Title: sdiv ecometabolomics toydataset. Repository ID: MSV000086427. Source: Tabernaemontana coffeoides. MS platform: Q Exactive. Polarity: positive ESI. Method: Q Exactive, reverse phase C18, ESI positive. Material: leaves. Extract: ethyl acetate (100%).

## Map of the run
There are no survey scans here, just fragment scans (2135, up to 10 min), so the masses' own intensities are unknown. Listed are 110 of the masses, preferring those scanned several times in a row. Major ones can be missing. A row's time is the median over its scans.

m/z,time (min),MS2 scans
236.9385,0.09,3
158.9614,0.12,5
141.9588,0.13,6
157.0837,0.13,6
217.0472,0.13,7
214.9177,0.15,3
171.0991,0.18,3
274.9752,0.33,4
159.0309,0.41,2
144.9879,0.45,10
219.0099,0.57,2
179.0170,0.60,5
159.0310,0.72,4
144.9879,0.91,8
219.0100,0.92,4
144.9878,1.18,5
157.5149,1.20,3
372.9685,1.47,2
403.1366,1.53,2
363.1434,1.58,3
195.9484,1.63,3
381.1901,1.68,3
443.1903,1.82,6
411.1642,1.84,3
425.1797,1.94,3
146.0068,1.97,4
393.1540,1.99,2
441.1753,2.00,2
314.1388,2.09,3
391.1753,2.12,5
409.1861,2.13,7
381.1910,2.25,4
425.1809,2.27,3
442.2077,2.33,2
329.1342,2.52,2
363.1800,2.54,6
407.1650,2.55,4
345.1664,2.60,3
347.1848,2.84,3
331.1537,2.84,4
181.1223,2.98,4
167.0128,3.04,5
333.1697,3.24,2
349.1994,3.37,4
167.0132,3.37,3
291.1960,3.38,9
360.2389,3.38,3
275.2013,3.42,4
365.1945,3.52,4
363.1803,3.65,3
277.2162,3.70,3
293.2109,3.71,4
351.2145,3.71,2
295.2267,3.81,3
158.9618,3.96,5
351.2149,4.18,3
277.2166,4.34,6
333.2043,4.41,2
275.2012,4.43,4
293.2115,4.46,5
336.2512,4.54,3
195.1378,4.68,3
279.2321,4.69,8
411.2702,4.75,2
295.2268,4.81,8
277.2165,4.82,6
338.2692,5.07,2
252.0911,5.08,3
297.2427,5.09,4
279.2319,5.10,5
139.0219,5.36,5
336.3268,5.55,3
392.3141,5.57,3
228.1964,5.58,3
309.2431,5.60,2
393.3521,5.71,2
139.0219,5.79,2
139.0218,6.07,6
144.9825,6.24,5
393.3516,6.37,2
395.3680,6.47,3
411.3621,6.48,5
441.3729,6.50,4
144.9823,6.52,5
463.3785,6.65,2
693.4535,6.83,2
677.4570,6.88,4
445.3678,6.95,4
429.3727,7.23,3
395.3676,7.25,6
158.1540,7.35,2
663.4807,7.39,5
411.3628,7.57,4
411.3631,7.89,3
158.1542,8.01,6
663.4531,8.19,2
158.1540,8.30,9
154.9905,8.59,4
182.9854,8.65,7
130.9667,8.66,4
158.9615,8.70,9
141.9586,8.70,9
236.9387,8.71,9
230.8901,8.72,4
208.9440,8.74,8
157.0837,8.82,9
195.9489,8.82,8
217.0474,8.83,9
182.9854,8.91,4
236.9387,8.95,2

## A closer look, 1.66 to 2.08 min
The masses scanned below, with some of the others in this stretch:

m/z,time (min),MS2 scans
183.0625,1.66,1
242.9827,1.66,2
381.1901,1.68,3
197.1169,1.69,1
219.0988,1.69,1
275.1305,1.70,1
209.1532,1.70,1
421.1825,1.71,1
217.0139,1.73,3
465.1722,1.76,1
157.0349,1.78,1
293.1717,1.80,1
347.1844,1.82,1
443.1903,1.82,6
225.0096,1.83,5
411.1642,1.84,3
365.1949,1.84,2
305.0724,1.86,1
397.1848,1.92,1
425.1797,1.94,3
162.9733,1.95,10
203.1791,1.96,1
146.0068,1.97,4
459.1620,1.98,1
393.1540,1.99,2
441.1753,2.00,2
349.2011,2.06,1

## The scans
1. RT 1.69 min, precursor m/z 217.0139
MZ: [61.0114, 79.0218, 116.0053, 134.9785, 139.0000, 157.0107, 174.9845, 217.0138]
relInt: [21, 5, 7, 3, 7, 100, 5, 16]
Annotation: Tentative composition C6H10NaO5S+. This spectrum alone may not be enough to confirm it.
Peak assignments:
- 61.0114: C2H5S+
- 79.0218: C2H7OS+
- 139.0000: C4H4NaO4+
- 157.0107: C4H6NaO5+
- 217.0138: precursor

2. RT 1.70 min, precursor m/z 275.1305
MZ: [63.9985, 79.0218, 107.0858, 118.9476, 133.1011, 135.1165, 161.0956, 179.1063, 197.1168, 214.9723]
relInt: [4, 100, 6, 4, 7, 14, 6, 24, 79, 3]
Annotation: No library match. Ranked ion formulas (unconfirmed): C13H23O4S+ 0.49. Fragments with one fitting formula: 107.0858 C8H11+.

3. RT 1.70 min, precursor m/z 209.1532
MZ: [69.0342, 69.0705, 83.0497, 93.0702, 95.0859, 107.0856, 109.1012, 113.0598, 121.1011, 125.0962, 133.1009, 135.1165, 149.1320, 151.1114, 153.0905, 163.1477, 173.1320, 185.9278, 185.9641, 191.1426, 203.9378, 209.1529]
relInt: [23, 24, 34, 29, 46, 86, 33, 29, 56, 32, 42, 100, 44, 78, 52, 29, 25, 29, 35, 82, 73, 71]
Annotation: The ion is C13H21O2+.
Peak assignments:
- 69.0342: C4H5O+
- 69.0705: C5H9+
- 83.0497: C5H7O+
- 93.0702: C7H9+
- 95.0859: C7H11+
- 107.0856: C8H11+
- 109.1012: C8H13+
- 113.0598: C6H9O2+
- 121.1011: C9H13+
- 125.0962: C8H13O+
- 133.1009: C10H13+
- 135.1165: C10H15+
- 149.1320: C11H17+
- 151.1114: C10H15O+
- 153.0905: C9H13O2+
- 163.1477: C12H19+
- 173.1320: C13H17+
- 191.1426: C13H19O+
- 209.1529: precursor

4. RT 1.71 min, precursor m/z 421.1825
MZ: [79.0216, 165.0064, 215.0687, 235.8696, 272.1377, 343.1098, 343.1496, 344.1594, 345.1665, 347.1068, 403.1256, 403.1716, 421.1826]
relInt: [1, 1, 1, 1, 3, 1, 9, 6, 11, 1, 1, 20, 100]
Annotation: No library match. Ranked ion formulas (unconfirmed): C17H29N2O10+ 0.74. Top candidate: [M+H]+ of C17H28N2O10. Under C17H29N2O10+: fragment formulas: 403.1716 C17H27N2O9+, 345.1665 C15H25N2O7+, 343.1496 C15H23N2O7+. Precursor loses H2O to 403.1716.

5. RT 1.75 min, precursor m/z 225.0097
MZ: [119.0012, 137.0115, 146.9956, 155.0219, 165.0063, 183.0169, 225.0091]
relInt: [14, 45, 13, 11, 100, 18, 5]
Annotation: Tentative composition C7H10KN2O2S+.
Peak assignments:
- 119.0012: C4H4KN2+
- 137.0115: C4H6KN2O+
- 146.9956: C5H4KN2O+
- 155.0219: C4H8KN2O2+
- 165.0063: C5H6KN2O2+
- 225.0091: precursor

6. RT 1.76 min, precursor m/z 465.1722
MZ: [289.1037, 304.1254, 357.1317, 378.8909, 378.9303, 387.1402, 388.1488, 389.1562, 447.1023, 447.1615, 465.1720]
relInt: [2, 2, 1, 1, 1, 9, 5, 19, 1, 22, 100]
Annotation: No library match. Ranked ion formulas (unconfirmed): C30H25O5+ 0.47; C18H29N2O12+ 0.43. Precursor loses H2O to 447.1615.

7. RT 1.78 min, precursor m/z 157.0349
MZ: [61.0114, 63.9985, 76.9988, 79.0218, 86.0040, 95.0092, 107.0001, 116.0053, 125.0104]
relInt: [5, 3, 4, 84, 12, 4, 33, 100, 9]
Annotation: The ion is C4H13O2S2+.
Peak assignments:
- 61.0114: C2H5S+
- 79.0218: C2H7OS+
- 107.0001: C3H7S2+
- 125.0104: C3H9OS2+

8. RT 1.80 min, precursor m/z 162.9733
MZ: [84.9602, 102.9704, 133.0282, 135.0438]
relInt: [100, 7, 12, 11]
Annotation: Likely calcium adduct ion: CaC3H7O3S+.

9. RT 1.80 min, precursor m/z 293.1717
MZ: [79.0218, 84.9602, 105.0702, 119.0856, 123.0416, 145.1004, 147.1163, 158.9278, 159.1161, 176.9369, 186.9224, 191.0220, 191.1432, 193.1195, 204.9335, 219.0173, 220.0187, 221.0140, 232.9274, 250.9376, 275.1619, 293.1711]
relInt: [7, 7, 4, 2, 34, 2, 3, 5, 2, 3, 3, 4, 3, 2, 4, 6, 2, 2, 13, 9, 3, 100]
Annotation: C15H26NaO4+; most likely C15H26O4 as [M+Na]+. No structure assigned.

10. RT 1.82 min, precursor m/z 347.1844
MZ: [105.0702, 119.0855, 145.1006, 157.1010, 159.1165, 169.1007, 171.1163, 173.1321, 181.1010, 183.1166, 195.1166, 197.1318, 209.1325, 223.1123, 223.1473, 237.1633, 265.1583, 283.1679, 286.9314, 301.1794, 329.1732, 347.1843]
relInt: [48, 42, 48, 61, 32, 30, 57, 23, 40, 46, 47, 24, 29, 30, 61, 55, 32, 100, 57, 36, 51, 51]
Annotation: The ion is C20H27O5+.
Ranked candidates for C20H26O5 [M+H]+:
- 0.10 1beta-methyl-gibberellin A4, C=C1CC23CC1CCC2C12OC(=O)C(C)(C(O)CC1C)C2C3C(=O)O
- 0.09 Gibberellin A37, C=C1CC23CC1CCC2C12CCC(O)C(C)(C(=O)OC1)C2C3C(=O)O
- 0.81 not listed
Peak assignments:
- 105.0702: C8H9+
- 119.0855: C9H11+
- 145.1006: C11H13+
- 157.1010: C12H13+
- 159.1165: C12H15+
- 169.1007: C13H13+
- 171.1163: C13H15+
- 173.1321: C13H17+
- 181.1010: C14H13+
- 183.1166: C14H15+
- 195.1166: C15H15+
- 197.1318: C15H17+
- 209.1325: C16H17+
- 223.1473: C17H19+
- 237.1633: C18H21+
- 265.1583: C19H21O+
- 283.1679: C19H23O2+
- 301.1794: C19H25O3+
- 329.1732: C20H25O4+
- 347.1843: precursor

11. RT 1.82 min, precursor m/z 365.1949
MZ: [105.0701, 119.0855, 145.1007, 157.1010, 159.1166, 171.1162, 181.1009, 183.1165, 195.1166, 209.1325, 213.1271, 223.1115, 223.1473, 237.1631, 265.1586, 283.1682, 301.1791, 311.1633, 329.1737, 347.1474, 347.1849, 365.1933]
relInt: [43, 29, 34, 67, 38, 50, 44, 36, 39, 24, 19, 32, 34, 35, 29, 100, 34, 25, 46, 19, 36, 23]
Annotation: C20H29O6+; most likely C20H28O6 as [M+H]+. No structure assigned.
Peak assignments:
- 105.0701: C8H9+
- 119.0855: C9H11+
- 145.1007: C11H13+
- 157.1010: C12H13+
- 159.1166: C12H15+
- 171.1162: C13H15+
- 181.1009: C14H13+
- 183.1165: C14H15+
- 195.1166: C15H15+
- 213.1271: C15H17O+
- 223.1473: C17H19+
- 237.1631: C18H21+
- 265.1586: C19H21O+
- 283.1682: C19H23O2+
- 301.1791: C19H25O3+
- 311.1633: C20H23O3+
- 329.1737: C20H25O4+
- 347.1849: C20H27O5+
- 365.1933: precursor

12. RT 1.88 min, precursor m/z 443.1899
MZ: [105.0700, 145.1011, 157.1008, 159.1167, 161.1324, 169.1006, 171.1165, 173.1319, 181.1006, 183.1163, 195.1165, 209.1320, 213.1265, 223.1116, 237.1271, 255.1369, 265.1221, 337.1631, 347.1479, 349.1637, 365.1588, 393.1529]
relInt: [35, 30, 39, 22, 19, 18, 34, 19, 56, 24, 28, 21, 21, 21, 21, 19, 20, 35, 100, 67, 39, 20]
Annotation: Likely calcium adduct ion: CaC15H35N2O10+.

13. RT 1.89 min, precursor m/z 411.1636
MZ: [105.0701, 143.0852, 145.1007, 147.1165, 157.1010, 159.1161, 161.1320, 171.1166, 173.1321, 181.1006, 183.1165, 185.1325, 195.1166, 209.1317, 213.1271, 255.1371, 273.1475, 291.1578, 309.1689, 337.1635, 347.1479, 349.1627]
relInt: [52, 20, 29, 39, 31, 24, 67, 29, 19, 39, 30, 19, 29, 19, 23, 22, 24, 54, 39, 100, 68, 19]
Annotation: Tentative composition C20H27O9+.
Peak assignments:
- 105.0701: C8H9+
- 143.0852: C11H11+
- 145.1007: C11H13+
- 147.1165: C11H15+
- 157.1010: C12H13+
- 159.1161: C12H15+
- 161.1320: C12H17+
- 171.1166: C13H15+
- 173.1321: C13H17+
- 181.1006: C14H13+
- 183.1165: C14H15+
- 185.1325: C14H17+
- 195.1166: C15H15+
- 209.1317: C16H17+
- 213.1271: C15H17O+
- 255.1371: C17H19O2+
- 273.1475: C17H21O3+
- 291.1578: C17H23O4+
- 309.1689: C17H25O5+
- 337.1635: C18H25O6+
- 347.1479: C19H23O6+

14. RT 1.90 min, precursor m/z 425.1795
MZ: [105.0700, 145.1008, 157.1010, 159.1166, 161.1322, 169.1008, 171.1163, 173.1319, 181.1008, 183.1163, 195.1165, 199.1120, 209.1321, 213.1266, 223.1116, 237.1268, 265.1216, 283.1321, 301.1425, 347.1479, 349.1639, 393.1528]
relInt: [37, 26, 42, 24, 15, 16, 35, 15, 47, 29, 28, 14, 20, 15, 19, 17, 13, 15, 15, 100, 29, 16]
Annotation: Tentative composition C21H29O9+.
Peak assignments:
- 105.0700: C8H9+
- 145.1008: C11H13+
- 157.1010: C12H13+
- 159.1166: C12H15+
- 161.1322: C12H17+
- 169.1008: C13H13+
- 171.1163: C13H15+
- 173.1319: C13H17+
- 181.1008: C14H13+
- 183.1163: C14H15+
- 195.1165: C15H15+
- 199.1120: C14H15O+
- 209.1321: C16H17+
- 213.1266: C15H17O+
- 223.1116: C16H15O+
- 265.1216: C18H17O2+
- 283.1321: C18H19O3+
- 301.1425: C18H21O4+
- 347.1479: C19H23O6+
- 349.1639: C19H25O6+
- 393.1528: C20H25O8+

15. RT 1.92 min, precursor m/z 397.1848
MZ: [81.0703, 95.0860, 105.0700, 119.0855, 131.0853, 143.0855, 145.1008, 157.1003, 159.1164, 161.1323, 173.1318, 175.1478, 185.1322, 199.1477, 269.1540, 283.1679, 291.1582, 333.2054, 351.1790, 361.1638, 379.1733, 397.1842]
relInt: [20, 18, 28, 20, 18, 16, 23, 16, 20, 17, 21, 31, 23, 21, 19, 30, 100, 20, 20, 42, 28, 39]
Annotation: Tentative composition C20H29O8+.
Peak assignments:
- 81.0703: C6H9+
- 95.0860: C7H11+
- 105.0700: C8H9+
- 119.0855: C9H11+
- 131.0853: C10H11+
- 143.0855: C11H11+
- 145.1008: C11H13+
- 159.1164: C12H15+
- 161.1323: C12H17+
- 173.1318: C13H17+
- 175.1478: C13H19+
- 185.1322: C14H17+
- 199.1477: C15H19+
- 269.1540: C18H21O2+
- 283.1679: C19H23O2+
- 291.1582: C17H23O4+
- 351.1790: C19H27O6+
- 361.1638: C20H25O6+
- 379.1733: C20H27O7+
- 397.1842: precursor

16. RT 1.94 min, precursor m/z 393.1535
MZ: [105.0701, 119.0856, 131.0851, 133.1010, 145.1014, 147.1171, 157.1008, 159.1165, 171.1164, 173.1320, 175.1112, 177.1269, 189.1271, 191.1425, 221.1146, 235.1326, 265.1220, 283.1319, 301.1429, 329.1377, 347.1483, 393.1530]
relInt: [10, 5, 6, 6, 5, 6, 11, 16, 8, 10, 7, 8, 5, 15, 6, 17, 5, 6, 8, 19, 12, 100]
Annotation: Tentative composition C20H25O8+.
Peak assignments:
- 105.0701: C8H9+
- 119.0856: C9H11+
- 131.0851: C10H11+
- 133.1010: C10H13+
- 145.1014: C11H13+
- 147.1171: C11H15+
- 157.1008: C12H13+
- 159.1165: C12H15+
- 171.1164: C13H15+
- 173.1320: C13H17+
- 175.1112: C12H15O+
- 177.1269: C12H17O+
- 189.1271: C13H17O+
- 191.1425: C13H19O+
- 235.1326: C14H19O3+
- 265.1220: C18H17O2+
- 283.1319: C18H19O3+
- 301.1429: C18H21O4+
- 329.1377: C19H21O5+
- 347.1483: C19H23O6+
- 393.1530: precursor

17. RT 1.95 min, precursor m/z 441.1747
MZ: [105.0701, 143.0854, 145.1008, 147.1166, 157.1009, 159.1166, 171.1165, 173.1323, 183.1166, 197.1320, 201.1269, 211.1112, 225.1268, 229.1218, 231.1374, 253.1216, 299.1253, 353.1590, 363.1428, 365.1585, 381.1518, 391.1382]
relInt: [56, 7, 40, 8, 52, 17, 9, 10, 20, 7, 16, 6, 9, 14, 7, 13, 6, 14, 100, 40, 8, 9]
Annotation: Tentative composition C21H29O10+.
Ranked candidates for C21H28O10 [M+H]+:
- 0.22 COC1OC(=O)C(O)C12C(C(C)(C)C)CC1OC(=O)C3C4(O)C(C)C(=O)OC4C(O)C132
- 0.78 not listed
Peak assignments:
- 105.0701: C8H9+
- 143.0854: C11H11+
- 145.1008: C11H13+
- 147.1166: C11H15+
- 157.1009: C12H13+
- 159.1166: C12H15+
- 171.1165: C13H15+
- 173.1323: C13H17+
- 183.1166: C14H15+
- 197.1320: C15H17+
- 201.1269: C14H17O+
- 211.1112: C15H15O+
- 225.1268: C16H17O+
- 229.1218: C15H17O2+
- 231.1374: C15H19O2+
- 353.1590: C18H25O7+
- 363.1428: C19H23O7+
- 365.1585: C19H25O7+
- 391.1382: C20H23O8+

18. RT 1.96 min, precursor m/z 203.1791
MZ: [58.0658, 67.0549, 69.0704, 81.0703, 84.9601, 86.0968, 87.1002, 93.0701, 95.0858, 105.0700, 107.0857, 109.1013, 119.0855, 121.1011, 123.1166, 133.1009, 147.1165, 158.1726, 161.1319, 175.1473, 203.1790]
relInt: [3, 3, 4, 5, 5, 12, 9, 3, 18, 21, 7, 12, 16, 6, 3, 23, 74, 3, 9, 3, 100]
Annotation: Level 4: C15H23+.
Peak assignments:
- 69.0704: C5H9+
- 81.0703: C6H9+
- 93.0701: C7H9+
- 95.0858: C7H11+
- 105.0700: C8H9+
- 107.0857: C8H11+
- 109.1013: C8H13+
- 119.0855: C9H11+
- 121.1011: C9H13+
- 123.1166: C9H15+
- 133.1009: C10H13+
- 147.1165: C11H15+
- 161.1319: C12H17+
- 203.1790: precursor

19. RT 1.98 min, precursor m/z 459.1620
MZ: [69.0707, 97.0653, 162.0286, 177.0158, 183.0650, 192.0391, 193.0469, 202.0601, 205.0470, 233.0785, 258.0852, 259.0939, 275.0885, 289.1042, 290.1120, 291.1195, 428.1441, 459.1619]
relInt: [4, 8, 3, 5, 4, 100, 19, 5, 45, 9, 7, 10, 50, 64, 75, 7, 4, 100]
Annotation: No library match. Ranked ion formulas (unconfirmed): C19H27N2O11+ 0.17.

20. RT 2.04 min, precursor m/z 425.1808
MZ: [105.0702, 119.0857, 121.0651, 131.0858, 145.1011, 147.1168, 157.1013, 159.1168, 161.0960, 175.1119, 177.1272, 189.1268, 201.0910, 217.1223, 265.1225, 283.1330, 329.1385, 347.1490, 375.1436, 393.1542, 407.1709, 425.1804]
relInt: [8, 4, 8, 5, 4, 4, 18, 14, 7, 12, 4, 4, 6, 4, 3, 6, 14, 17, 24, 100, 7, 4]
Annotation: Tentative composition C21H29O9+.
Ranked candidates for C21H28O9 [M+H]+:
- 0.26 COC1OC(=O)C(O)C12C(C(C)(C)C)CC1OC(=O)C3C4(O)C(CC132)OC(=O)C4C
- 0.74 not listed
Peak assignments:
- 105.0702: C8H9+
- 121.0651: C8H9O+
- 131.0858: C10H11+
- 147.1168: C11H15+
- 157.1013: C12H13+
- 159.1168: C12H15+
- 161.0960: C11H13O+
- 175.1119: C12H15O+
- 201.0910: C13H13O2+
- 283.1330: C18H19O3+
- 329.1385: C19H21O5+
- 347.1490: C19H23O6+
- 375.1436: C20H23O7+
- 393.1542: C20H25O8+
- 407.1709: C21H27O8+
- 425.1804: precursor

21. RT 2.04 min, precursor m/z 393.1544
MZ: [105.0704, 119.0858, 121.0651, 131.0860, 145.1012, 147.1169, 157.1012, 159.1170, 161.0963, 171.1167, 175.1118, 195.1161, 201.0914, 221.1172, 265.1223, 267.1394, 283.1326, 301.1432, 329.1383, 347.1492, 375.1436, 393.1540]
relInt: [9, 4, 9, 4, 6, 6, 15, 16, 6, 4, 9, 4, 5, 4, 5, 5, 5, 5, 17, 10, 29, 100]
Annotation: C20H25O8+; most likely C20H24O8 as [M+H]+. No structure assigned.
Peak assignments:
- 105.0704: C8H9+
- 119.0858: C9H11+
- 121.0651: C8H9O+
- 131.0860: C10H11+
- 145.1012: C11H13+
- 147.1169: C11H15+
- 157.1012: C12H13+
- 159.1170: C12H15+
- 161.0963: C11H13O+
- 171.1167: C13H15+
- 175.1118: C12H15O+
- 195.1161: C15H15+
- 201.0914: C13H13O2+
- 221.1172: C13H17O3+
- 265.1223: C18H17O2+
- 267.1394: C18H19O2+
- 283.1326: C18H19O3+
- 301.1432: C18H21O4+
- 329.1383: C19H21O5+
- 347.1492: C19H23O6+
- 375.1436: C20H23O7+
- 393.1540: precursor

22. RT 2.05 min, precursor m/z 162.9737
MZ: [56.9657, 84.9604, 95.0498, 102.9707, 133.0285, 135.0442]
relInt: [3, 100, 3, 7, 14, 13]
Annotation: Likely calcium adduct ion: CaC3H7O3S+.

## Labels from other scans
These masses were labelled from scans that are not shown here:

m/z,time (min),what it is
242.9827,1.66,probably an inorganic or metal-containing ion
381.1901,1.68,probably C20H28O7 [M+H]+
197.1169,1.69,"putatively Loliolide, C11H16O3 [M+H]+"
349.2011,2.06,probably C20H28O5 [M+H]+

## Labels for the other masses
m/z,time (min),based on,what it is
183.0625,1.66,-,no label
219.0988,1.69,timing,probably [M+Na]+ of the molecule that gives 197.1169 (putatively Loliolide)
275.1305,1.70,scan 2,no label
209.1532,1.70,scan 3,C13H21O2+
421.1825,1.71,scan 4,no label
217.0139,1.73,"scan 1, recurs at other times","tentatively C6H10NaO5S+ (perhaps background, or a peak's tail)"
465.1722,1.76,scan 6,no label
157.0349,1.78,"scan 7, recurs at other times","C4H13O2S2+ (perhaps background, or a peak's tail)"
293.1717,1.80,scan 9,probably C15H26O4 [M+Na]+
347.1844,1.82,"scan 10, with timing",probably [M+H-H2O]+ of the molecule that gives 365.1949 (C20H28O6)
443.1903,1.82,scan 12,probably a calcium adduct ion
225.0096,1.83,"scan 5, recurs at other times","tentatively C7H10KN2O2S+ (perhaps background, or a peak's tail)"
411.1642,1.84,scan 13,tentatively C20H27O9+
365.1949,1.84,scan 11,probably C20H28O6 [M+H]+
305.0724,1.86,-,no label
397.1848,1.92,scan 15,tentatively C20H29O8+
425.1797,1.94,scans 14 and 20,tentatively C21H29O9+
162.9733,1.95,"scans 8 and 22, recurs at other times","probably a calcium adduct ion (perhaps background, or a peak's tail)"
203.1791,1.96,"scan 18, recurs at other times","C15H23+ (perhaps background, or a peak's tail)"
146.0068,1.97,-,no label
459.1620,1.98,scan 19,no label
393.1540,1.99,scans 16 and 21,probably C20H24O8 [M+H]+
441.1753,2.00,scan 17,tentatively C21H29O10+

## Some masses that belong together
- At 1.69 min, 2 masses probably come from one molecule, putatively Loliolide (C11H16O3): 197.1169 [M+H]+ and 219.0988 [M+Na]+.
- At 1.84 min, 2 masses probably come from one molecule, C20H28O6: 365.1949 [M+H]+ and 347.1844 [M+H-H2O]+.